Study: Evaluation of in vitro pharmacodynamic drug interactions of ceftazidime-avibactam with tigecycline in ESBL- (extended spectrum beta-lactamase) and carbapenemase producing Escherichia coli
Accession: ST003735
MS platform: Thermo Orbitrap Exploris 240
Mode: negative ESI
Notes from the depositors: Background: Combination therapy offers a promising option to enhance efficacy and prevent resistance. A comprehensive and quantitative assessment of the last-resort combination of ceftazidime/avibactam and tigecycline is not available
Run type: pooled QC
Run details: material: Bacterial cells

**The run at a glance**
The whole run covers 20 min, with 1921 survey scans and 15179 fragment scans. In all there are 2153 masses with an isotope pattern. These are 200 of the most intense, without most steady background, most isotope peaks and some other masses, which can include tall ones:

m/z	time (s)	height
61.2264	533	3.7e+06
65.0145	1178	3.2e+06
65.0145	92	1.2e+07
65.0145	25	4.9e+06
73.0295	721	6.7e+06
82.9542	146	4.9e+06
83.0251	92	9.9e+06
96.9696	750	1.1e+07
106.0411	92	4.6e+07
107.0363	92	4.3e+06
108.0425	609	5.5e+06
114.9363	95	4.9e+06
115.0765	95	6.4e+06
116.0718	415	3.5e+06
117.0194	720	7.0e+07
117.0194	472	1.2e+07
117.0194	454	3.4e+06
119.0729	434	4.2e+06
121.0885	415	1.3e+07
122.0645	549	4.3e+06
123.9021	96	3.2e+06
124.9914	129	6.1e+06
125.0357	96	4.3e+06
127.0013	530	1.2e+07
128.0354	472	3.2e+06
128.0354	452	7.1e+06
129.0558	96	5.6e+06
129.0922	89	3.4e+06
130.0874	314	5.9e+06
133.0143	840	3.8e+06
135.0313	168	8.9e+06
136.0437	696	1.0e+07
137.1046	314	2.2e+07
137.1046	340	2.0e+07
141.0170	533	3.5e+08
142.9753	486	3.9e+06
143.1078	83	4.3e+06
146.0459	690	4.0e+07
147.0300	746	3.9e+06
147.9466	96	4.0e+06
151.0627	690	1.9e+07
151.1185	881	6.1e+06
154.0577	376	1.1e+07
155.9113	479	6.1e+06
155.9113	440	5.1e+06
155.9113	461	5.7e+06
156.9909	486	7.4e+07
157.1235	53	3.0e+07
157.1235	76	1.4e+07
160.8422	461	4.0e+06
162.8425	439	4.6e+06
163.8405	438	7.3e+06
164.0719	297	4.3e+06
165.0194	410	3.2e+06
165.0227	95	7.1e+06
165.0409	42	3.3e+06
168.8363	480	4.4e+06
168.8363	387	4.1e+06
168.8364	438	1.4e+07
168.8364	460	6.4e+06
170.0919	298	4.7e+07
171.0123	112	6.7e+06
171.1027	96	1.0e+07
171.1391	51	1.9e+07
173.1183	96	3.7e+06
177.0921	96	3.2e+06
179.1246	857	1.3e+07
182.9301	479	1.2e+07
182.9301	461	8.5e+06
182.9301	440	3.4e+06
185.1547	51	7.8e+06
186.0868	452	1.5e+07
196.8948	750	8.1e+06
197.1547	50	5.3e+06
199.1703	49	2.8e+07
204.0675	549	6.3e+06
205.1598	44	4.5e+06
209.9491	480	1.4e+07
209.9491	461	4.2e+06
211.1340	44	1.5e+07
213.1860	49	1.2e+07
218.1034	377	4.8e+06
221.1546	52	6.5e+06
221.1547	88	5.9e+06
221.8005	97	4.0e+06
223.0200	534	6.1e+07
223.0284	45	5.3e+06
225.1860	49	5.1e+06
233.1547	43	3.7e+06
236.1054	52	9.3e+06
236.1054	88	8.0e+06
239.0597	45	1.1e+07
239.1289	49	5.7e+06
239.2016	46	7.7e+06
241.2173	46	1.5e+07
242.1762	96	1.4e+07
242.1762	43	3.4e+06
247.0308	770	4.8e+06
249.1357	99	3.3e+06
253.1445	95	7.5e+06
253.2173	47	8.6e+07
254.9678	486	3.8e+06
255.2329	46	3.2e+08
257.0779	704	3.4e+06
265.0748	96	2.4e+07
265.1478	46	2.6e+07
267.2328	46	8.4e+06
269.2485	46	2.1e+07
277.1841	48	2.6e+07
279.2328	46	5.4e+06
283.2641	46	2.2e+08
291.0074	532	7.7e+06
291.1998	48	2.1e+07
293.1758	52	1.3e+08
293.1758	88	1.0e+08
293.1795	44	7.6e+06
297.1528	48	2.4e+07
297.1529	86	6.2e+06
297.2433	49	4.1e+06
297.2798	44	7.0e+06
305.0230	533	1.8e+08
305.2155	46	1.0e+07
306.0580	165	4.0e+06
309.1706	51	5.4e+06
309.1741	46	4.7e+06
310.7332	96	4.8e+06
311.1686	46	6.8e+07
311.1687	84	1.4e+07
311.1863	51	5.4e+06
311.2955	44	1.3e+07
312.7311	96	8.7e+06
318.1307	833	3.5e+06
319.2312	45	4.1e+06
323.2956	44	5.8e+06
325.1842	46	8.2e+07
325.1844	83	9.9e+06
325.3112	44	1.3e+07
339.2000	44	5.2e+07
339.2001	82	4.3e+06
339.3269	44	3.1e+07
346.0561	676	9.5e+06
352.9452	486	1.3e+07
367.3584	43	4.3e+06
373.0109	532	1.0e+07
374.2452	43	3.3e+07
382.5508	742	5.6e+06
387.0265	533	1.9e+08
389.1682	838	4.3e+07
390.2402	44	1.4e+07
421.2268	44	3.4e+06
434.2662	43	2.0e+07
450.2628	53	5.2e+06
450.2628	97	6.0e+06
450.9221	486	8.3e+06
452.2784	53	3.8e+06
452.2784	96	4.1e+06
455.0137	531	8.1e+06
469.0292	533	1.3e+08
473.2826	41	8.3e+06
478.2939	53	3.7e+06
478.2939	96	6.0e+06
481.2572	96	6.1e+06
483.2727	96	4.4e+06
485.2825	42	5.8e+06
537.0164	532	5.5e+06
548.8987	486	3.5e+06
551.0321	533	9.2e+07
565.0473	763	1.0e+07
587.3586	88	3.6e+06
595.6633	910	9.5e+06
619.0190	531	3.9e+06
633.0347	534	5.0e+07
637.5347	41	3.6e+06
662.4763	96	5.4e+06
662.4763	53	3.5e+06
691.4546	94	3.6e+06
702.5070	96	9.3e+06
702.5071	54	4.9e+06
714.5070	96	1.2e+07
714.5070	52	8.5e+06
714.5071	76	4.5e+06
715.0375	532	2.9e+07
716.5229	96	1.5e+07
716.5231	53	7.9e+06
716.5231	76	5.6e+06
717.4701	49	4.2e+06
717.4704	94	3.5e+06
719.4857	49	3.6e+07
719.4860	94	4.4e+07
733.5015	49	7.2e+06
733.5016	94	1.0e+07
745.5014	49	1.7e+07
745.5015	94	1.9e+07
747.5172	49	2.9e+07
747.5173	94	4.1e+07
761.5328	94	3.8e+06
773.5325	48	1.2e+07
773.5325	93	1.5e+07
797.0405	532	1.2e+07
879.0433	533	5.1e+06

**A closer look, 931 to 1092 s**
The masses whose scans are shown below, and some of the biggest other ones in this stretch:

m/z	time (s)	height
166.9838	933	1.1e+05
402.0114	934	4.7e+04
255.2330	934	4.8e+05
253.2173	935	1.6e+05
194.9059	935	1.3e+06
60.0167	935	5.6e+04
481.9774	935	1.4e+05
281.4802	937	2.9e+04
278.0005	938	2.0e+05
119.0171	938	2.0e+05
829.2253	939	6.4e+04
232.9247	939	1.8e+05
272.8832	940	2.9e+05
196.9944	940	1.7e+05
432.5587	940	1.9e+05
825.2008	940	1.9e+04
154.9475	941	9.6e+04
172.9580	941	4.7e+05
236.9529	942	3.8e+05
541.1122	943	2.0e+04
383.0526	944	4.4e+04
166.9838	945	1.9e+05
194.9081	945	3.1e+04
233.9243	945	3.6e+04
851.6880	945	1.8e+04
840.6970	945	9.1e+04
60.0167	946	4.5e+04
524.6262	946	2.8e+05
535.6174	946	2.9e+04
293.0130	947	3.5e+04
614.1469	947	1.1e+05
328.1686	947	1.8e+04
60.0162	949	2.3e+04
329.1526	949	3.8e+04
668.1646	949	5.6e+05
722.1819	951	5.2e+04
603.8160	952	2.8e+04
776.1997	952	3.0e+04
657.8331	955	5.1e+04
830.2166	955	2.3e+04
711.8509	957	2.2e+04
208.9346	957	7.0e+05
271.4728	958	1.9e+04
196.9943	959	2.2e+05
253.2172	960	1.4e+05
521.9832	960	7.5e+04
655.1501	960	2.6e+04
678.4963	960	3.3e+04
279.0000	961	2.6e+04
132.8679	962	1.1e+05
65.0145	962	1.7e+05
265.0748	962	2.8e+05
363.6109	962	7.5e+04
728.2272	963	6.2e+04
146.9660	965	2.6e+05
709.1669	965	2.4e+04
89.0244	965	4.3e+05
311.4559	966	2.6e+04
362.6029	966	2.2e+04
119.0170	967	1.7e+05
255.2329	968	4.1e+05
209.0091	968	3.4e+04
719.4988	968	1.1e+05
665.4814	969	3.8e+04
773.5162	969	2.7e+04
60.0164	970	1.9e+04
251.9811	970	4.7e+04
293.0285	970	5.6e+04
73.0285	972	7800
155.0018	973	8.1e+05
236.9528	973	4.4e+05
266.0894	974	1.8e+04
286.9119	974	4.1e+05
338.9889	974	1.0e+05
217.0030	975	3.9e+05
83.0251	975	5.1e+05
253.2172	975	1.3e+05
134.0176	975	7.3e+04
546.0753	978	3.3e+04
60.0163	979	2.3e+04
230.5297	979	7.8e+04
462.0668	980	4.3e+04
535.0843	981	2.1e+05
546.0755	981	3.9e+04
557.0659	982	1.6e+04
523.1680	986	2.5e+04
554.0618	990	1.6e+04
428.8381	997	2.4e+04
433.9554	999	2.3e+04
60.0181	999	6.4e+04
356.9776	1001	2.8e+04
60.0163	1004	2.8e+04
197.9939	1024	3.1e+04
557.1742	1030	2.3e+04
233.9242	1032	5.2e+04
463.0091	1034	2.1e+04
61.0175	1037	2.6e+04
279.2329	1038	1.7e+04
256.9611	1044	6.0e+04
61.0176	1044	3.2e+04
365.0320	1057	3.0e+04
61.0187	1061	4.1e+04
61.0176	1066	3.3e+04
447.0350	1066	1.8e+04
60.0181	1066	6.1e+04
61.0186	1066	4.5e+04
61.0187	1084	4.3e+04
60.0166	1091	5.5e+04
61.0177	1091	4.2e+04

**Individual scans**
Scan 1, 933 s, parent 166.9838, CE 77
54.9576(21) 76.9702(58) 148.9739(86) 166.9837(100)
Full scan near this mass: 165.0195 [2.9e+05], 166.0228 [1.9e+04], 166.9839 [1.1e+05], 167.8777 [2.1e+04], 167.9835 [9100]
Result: Losses from the precursor: H2O to 148.9739. Best ion formula, uncertain: C4H7O3S2-. This scan alone may not settle the call.

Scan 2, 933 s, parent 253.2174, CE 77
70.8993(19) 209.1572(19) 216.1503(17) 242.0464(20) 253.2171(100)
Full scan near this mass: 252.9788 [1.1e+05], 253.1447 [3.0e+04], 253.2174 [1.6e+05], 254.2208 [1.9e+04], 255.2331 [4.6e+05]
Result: Likely formula C16H30O2 ([M-H]-, ion C16H29O2-).

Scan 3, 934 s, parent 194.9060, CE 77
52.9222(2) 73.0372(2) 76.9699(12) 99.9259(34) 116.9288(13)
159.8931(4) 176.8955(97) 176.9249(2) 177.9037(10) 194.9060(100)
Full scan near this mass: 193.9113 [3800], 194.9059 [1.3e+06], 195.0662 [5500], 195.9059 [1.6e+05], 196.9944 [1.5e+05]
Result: Likely inorganic or metal-containing ion.

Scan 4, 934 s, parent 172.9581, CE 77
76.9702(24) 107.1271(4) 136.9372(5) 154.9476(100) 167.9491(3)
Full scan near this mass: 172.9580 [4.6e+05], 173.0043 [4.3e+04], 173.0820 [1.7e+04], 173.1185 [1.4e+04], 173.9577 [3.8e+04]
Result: Losses from the precursor: H2O to 154.9476. Best ion formula, uncertain: C2H5O5S2-. This scan alone may not settle the call.

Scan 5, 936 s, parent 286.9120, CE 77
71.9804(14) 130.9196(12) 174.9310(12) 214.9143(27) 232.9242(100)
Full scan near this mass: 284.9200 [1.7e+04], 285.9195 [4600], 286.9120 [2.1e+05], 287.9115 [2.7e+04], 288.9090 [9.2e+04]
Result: Likely inorganic or metal-containing ion. This scan alone may not settle the call.

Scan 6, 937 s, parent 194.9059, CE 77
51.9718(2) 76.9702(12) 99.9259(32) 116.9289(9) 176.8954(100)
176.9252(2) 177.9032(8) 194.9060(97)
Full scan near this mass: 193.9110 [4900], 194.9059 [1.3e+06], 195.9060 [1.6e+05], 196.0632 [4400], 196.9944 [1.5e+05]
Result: Likely inorganic or metal-containing ion.

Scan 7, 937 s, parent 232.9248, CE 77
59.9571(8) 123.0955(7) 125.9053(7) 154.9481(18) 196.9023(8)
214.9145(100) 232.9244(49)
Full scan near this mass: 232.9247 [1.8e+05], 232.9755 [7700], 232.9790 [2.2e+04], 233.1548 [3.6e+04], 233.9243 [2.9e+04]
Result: Likely inorganic or metal-containing ion.

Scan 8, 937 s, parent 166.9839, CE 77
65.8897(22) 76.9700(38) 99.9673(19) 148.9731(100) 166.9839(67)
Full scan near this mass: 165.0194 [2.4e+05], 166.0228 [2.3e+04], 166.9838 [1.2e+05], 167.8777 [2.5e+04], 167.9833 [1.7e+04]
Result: Likely inorganic or metal-containing ion.

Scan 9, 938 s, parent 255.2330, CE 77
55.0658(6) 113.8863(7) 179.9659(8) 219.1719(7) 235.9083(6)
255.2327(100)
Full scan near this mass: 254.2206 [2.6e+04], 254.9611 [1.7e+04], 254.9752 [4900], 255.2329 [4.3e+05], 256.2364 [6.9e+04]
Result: Best ion formula, uncertain: C16H31O2-.

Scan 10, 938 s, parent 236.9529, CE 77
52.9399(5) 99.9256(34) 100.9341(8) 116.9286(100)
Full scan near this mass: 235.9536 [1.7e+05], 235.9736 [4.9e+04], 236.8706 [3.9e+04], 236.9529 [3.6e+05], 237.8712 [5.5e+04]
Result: Likely inorganic or metal-containing ion. This scan alone may not settle the call.

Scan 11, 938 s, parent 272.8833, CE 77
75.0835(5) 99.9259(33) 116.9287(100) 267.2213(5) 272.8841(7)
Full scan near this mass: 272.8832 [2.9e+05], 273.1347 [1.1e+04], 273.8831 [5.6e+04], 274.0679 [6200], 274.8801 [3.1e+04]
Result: Likely inorganic or metal-containing ion.

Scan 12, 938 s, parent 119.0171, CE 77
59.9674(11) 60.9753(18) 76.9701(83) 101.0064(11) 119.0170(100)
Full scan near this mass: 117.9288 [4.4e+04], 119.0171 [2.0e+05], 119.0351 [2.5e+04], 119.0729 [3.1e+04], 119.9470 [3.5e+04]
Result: Losses from the precursor: H2O to 101.0064, C3H6 to 76.9701. Best ion formula, uncertain: C4H7O2S-. Likely class: Sulfonyls.

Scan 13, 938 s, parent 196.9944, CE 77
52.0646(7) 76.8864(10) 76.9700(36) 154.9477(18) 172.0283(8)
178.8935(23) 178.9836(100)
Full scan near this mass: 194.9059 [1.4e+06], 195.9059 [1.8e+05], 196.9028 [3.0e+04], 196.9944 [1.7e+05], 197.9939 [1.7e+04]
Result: Likely inorganic or metal-containing ion.

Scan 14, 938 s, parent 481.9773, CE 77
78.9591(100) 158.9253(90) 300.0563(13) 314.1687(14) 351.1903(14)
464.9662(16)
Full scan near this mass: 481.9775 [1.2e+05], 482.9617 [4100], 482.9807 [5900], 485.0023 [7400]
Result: Tentatively Cytidine triphosphate, Nc1ccn(C2OC(COP(=O)(O)OP(=O)(O)OP(=O)(O)O)C(O)C2O)c(=O)n1 (C9H16N3O14P3, [M-H]-). Some main peaks are unassigned, so the spectrum may be mixed.

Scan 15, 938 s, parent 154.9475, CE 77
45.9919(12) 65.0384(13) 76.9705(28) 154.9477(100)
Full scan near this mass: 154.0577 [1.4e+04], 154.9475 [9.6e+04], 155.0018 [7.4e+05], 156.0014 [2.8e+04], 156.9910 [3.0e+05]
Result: Best ion formula, uncertain: C2H3O4S2-. This scan alone may not settle the call. The spectrum may be mixed.

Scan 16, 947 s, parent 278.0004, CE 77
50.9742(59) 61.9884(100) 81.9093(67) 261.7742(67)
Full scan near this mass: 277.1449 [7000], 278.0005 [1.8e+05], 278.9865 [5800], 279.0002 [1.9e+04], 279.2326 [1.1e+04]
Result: Likely inorganic or metal-containing ion.

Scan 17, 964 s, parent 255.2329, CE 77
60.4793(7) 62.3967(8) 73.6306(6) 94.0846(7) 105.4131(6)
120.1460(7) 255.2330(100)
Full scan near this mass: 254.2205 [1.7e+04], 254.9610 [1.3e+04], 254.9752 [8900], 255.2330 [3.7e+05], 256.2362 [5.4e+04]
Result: Composition C16H31O2-; not identified further. This scan alone may not settle the call.

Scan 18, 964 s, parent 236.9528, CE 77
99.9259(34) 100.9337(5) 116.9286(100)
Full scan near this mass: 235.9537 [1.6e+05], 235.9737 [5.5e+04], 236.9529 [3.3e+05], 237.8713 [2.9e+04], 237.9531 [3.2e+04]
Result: Likely inorganic or metal-containing ion. This scan alone may not settle the call.

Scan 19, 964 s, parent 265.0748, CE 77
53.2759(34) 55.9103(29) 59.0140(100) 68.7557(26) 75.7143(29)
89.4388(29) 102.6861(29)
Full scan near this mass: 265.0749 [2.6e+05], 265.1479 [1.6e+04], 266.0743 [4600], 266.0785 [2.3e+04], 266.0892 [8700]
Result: Composition C10H17O6S-; not identified further. This scan alone may not settle the call. Some main peaks are unassigned, so the spectrum may be mixed.

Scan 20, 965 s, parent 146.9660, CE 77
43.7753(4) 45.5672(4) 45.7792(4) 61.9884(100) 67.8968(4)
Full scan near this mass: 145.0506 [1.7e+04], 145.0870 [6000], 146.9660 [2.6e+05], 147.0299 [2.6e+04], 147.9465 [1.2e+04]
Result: Likely inorganic or metal-containing ion. This scan alone may not settle the call.

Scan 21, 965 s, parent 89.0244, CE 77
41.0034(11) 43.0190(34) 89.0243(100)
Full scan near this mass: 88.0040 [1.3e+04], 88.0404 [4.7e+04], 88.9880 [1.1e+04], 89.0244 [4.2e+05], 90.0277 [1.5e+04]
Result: Losses from the precursor: CH2O2 to 43.0190. Assigned ions: 43.0190 C2H3O-, 41.0034 C2HO-. Composition C3H5O3-; not identified further.

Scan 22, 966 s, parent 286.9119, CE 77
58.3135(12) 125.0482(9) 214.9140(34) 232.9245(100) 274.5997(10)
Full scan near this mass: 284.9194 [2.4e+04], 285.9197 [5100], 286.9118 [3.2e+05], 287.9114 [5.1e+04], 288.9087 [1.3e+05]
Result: Likely inorganic or metal-containing ion. This scan alone may not settle the call.

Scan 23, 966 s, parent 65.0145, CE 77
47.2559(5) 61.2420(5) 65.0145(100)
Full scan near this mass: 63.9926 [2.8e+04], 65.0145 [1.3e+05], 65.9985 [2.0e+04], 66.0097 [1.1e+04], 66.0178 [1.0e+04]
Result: Best ion formula, uncertain: C3HN2-. This scan alone may not settle the call.

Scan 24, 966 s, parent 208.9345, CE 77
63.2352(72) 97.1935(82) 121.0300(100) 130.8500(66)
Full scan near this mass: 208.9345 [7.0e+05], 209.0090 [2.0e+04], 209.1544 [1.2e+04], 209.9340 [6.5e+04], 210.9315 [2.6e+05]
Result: Best ion formula, uncertain: C5H3Cl2N2OS-. This scan alone may not settle the call. Some main peaks are unassigned, so the spectrum may be mixed.

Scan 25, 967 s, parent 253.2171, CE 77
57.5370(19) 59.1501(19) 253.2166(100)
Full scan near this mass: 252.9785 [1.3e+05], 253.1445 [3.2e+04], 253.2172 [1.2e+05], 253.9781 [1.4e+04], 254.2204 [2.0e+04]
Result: Composition C16H29O2-; not identified further. This scan alone may not settle the call. The spectrum may be mixed.

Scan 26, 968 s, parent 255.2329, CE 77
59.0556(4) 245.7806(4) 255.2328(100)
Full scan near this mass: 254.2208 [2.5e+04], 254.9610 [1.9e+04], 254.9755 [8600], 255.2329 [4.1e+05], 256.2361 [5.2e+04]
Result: Composition C16H31O2-; not identified further. This scan alone may not settle the call.

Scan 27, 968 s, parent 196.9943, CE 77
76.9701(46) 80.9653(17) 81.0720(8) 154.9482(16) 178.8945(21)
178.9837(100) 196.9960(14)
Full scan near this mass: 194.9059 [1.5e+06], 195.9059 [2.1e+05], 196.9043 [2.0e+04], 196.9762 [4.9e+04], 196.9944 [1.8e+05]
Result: Likely inorganic or metal-containing ion.

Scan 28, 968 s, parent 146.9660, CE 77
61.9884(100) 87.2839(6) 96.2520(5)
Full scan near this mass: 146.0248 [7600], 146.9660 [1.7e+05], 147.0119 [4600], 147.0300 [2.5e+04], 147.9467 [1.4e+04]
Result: Likely inorganic or metal-containing ion. This scan alone may not settle the call.

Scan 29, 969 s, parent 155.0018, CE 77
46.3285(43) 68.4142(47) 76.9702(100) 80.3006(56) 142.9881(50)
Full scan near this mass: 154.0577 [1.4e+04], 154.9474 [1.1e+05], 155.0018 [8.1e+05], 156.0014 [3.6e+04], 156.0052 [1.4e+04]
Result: Best ion formula, uncertain: C3H7O5S-. This scan alone may not settle the call.

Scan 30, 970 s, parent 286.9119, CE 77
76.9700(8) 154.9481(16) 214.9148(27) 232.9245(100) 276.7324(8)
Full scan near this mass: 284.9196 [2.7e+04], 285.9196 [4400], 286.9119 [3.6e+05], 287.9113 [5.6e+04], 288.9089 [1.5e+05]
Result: Likely inorganic or metal-containing ion. This scan alone may not settle the call.

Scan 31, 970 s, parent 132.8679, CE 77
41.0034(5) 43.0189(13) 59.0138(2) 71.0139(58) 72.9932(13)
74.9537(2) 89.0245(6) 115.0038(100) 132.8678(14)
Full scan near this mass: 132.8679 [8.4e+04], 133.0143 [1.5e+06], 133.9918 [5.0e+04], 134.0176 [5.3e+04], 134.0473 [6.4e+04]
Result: No formula scored well. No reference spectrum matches. The spectrum may be mixed.

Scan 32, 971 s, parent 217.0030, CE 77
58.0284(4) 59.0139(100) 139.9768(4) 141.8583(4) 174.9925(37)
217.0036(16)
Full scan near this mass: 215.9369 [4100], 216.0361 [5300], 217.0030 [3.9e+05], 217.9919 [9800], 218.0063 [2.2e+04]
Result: Losses from the precursor: C2H2O to 174.9925. No formula scored well. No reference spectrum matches.

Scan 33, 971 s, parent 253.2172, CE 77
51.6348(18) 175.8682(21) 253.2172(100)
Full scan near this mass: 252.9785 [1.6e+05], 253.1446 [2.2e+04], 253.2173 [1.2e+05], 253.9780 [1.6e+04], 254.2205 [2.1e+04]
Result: Composition C16H29O2-; not identified further. This scan alone may not settle the call. The spectrum may be mixed.

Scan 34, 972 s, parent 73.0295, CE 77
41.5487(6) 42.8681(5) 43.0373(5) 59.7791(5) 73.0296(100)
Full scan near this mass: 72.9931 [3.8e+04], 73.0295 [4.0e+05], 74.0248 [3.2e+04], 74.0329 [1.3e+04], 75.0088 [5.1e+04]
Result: Best ion formula, uncertain: C3H5O2-. This scan alone may not settle the call.

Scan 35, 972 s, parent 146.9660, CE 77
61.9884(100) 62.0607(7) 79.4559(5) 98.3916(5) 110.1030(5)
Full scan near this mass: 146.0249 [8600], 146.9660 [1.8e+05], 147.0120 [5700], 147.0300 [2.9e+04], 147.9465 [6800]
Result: Likely inorganic or metal-containing ion. This scan alone may not settle the call.

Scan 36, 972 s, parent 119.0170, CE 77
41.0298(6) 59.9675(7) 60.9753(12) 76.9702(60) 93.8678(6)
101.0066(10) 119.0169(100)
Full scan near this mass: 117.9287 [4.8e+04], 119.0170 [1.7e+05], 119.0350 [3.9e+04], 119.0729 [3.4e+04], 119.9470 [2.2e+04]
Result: Fragments: 76.9702 CHO2S-, 60.9753 CHOS-. Best ion formula, uncertain: C4H7O2S-. Likely class: Sulfonyls.

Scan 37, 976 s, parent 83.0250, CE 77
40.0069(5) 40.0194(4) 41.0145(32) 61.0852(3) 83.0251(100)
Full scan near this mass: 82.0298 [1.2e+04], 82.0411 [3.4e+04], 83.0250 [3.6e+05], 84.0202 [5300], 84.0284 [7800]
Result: Likely formula C3H4N2O ([M-H]-, ion C3H3N2O-).
Candidates for C3H4N2O [M-H]-, with the chance of each: N-cyanoacetamide, CC(=O)NC#N (30%); not listed (70%)

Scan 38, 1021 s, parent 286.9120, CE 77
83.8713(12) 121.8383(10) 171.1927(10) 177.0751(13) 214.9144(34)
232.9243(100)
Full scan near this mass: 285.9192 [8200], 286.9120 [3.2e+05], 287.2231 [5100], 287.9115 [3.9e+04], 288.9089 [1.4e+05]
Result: Likely inorganic or metal-containing ion.

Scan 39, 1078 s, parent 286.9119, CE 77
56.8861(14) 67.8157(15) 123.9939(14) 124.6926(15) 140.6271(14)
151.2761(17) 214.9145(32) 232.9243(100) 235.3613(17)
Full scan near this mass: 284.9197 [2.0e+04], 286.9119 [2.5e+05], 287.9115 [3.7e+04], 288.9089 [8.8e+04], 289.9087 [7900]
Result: Likely inorganic or metal-containing ion. This scan alone may not settle the call.

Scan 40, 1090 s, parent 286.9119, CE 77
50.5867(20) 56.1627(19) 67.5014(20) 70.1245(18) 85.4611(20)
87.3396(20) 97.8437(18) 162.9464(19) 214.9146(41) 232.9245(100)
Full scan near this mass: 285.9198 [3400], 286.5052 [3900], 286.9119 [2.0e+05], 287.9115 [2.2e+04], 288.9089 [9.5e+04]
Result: Likely inorganic or metal-containing ion. This scan alone may not settle the call.

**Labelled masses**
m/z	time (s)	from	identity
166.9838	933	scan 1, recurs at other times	tentatively C4H7O3S2- (perhaps background, or a peak's tail)
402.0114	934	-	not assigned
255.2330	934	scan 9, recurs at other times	tentatively C16H31O2- (perhaps background, or a peak's tail)
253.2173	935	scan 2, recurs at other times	probably C16H30O2 [M-H]- (perhaps background, or a peak's tail)
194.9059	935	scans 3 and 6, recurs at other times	probably an inorganic or metal-containing ion (perhaps background, or a peak's tail)
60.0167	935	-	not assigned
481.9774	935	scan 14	tentatively Cytidine triphosphate, C9H16N3O14P3 [M-H]- (the spectrum may be mixed)
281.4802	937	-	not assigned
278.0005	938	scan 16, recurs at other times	probably an inorganic or metal-containing ion (perhaps background, or a peak's tail)
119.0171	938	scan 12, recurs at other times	tentatively C4H7O2S- (perhaps background, or a peak's tail)
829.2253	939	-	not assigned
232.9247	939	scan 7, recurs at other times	probably an inorganic or metal-containing ion (perhaps background, or a peak's tail)
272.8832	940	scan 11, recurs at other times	probably an inorganic or metal-containing ion (perhaps background, or a peak's tail)
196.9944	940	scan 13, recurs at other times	probably an inorganic or metal-containing ion (perhaps background, or a peak's tail)
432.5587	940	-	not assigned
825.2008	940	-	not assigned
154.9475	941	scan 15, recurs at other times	tentatively C2H3O4S2- (the spectrum may be mixed) (perhaps background, or a peak's tail)
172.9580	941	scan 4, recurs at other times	tentatively C2H5O5S2- (perhaps background, or a peak's tail)
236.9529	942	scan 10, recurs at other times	probably an inorganic or metal-containing ion (perhaps background, or a peak's tail)
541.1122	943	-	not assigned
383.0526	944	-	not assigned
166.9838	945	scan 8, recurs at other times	probably an inorganic or metal-containing ion (perhaps background, or a peak's tail)
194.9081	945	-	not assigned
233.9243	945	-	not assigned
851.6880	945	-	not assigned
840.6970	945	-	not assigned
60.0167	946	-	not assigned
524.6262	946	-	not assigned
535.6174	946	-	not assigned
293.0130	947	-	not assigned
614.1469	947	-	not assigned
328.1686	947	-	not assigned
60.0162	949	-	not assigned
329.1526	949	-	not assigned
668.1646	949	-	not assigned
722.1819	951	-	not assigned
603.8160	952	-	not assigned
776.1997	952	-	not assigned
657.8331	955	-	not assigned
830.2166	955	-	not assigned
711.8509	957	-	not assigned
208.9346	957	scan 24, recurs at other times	tentatively C5H3Cl2N2OS- (the spectrum may be mixed) (perhaps background, or a peak's tail)
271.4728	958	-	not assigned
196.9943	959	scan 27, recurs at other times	probably an inorganic or metal-containing ion (perhaps background, or a peak's tail)
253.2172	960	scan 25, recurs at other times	probably C16H29O2- (the spectrum may be mixed) (perhaps background, or a peak's tail)
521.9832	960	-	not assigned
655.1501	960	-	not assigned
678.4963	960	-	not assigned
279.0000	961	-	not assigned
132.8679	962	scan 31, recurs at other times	not assigned (perhaps background, or a peak's tail)
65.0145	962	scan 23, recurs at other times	tentatively C3HN2- (perhaps background, or a peak's tail)
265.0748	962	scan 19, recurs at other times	probably C10H17O6S- (the spectrum may be mixed) (perhaps background, or a peak's tail)
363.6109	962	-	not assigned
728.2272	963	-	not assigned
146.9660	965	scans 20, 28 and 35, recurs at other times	probably an inorganic or metal-containing ion (perhaps background, or a peak's tail)
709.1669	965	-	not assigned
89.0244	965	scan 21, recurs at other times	C3H5O3- (perhaps background, or a peak's tail)
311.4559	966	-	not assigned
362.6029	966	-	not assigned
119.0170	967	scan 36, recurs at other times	tentatively C4H7O2S- (perhaps background, or a peak's tail)
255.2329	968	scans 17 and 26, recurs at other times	probably C16H31O2- (perhaps background, or a peak's tail)
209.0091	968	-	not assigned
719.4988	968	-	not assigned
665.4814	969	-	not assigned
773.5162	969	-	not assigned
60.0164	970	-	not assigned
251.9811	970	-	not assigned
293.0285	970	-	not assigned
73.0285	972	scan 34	tentatively C3H5O2-
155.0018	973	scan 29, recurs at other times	tentatively C3H7O5S- (perhaps background, or a peak's tail)
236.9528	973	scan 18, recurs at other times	probably an inorganic or metal-containing ion (perhaps background, or a peak's tail)
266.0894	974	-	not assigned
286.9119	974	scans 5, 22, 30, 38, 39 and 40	probably an inorganic or metal-containing ion
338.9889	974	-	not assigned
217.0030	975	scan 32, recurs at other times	not assigned (perhaps background, or a peak's tail)
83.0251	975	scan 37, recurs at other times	probably C3H4N2O [M-H]- (perhaps background, or a peak's tail)
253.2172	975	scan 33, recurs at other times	probably C16H29O2- (the spectrum may be mixed) (perhaps background, or a peak's tail)
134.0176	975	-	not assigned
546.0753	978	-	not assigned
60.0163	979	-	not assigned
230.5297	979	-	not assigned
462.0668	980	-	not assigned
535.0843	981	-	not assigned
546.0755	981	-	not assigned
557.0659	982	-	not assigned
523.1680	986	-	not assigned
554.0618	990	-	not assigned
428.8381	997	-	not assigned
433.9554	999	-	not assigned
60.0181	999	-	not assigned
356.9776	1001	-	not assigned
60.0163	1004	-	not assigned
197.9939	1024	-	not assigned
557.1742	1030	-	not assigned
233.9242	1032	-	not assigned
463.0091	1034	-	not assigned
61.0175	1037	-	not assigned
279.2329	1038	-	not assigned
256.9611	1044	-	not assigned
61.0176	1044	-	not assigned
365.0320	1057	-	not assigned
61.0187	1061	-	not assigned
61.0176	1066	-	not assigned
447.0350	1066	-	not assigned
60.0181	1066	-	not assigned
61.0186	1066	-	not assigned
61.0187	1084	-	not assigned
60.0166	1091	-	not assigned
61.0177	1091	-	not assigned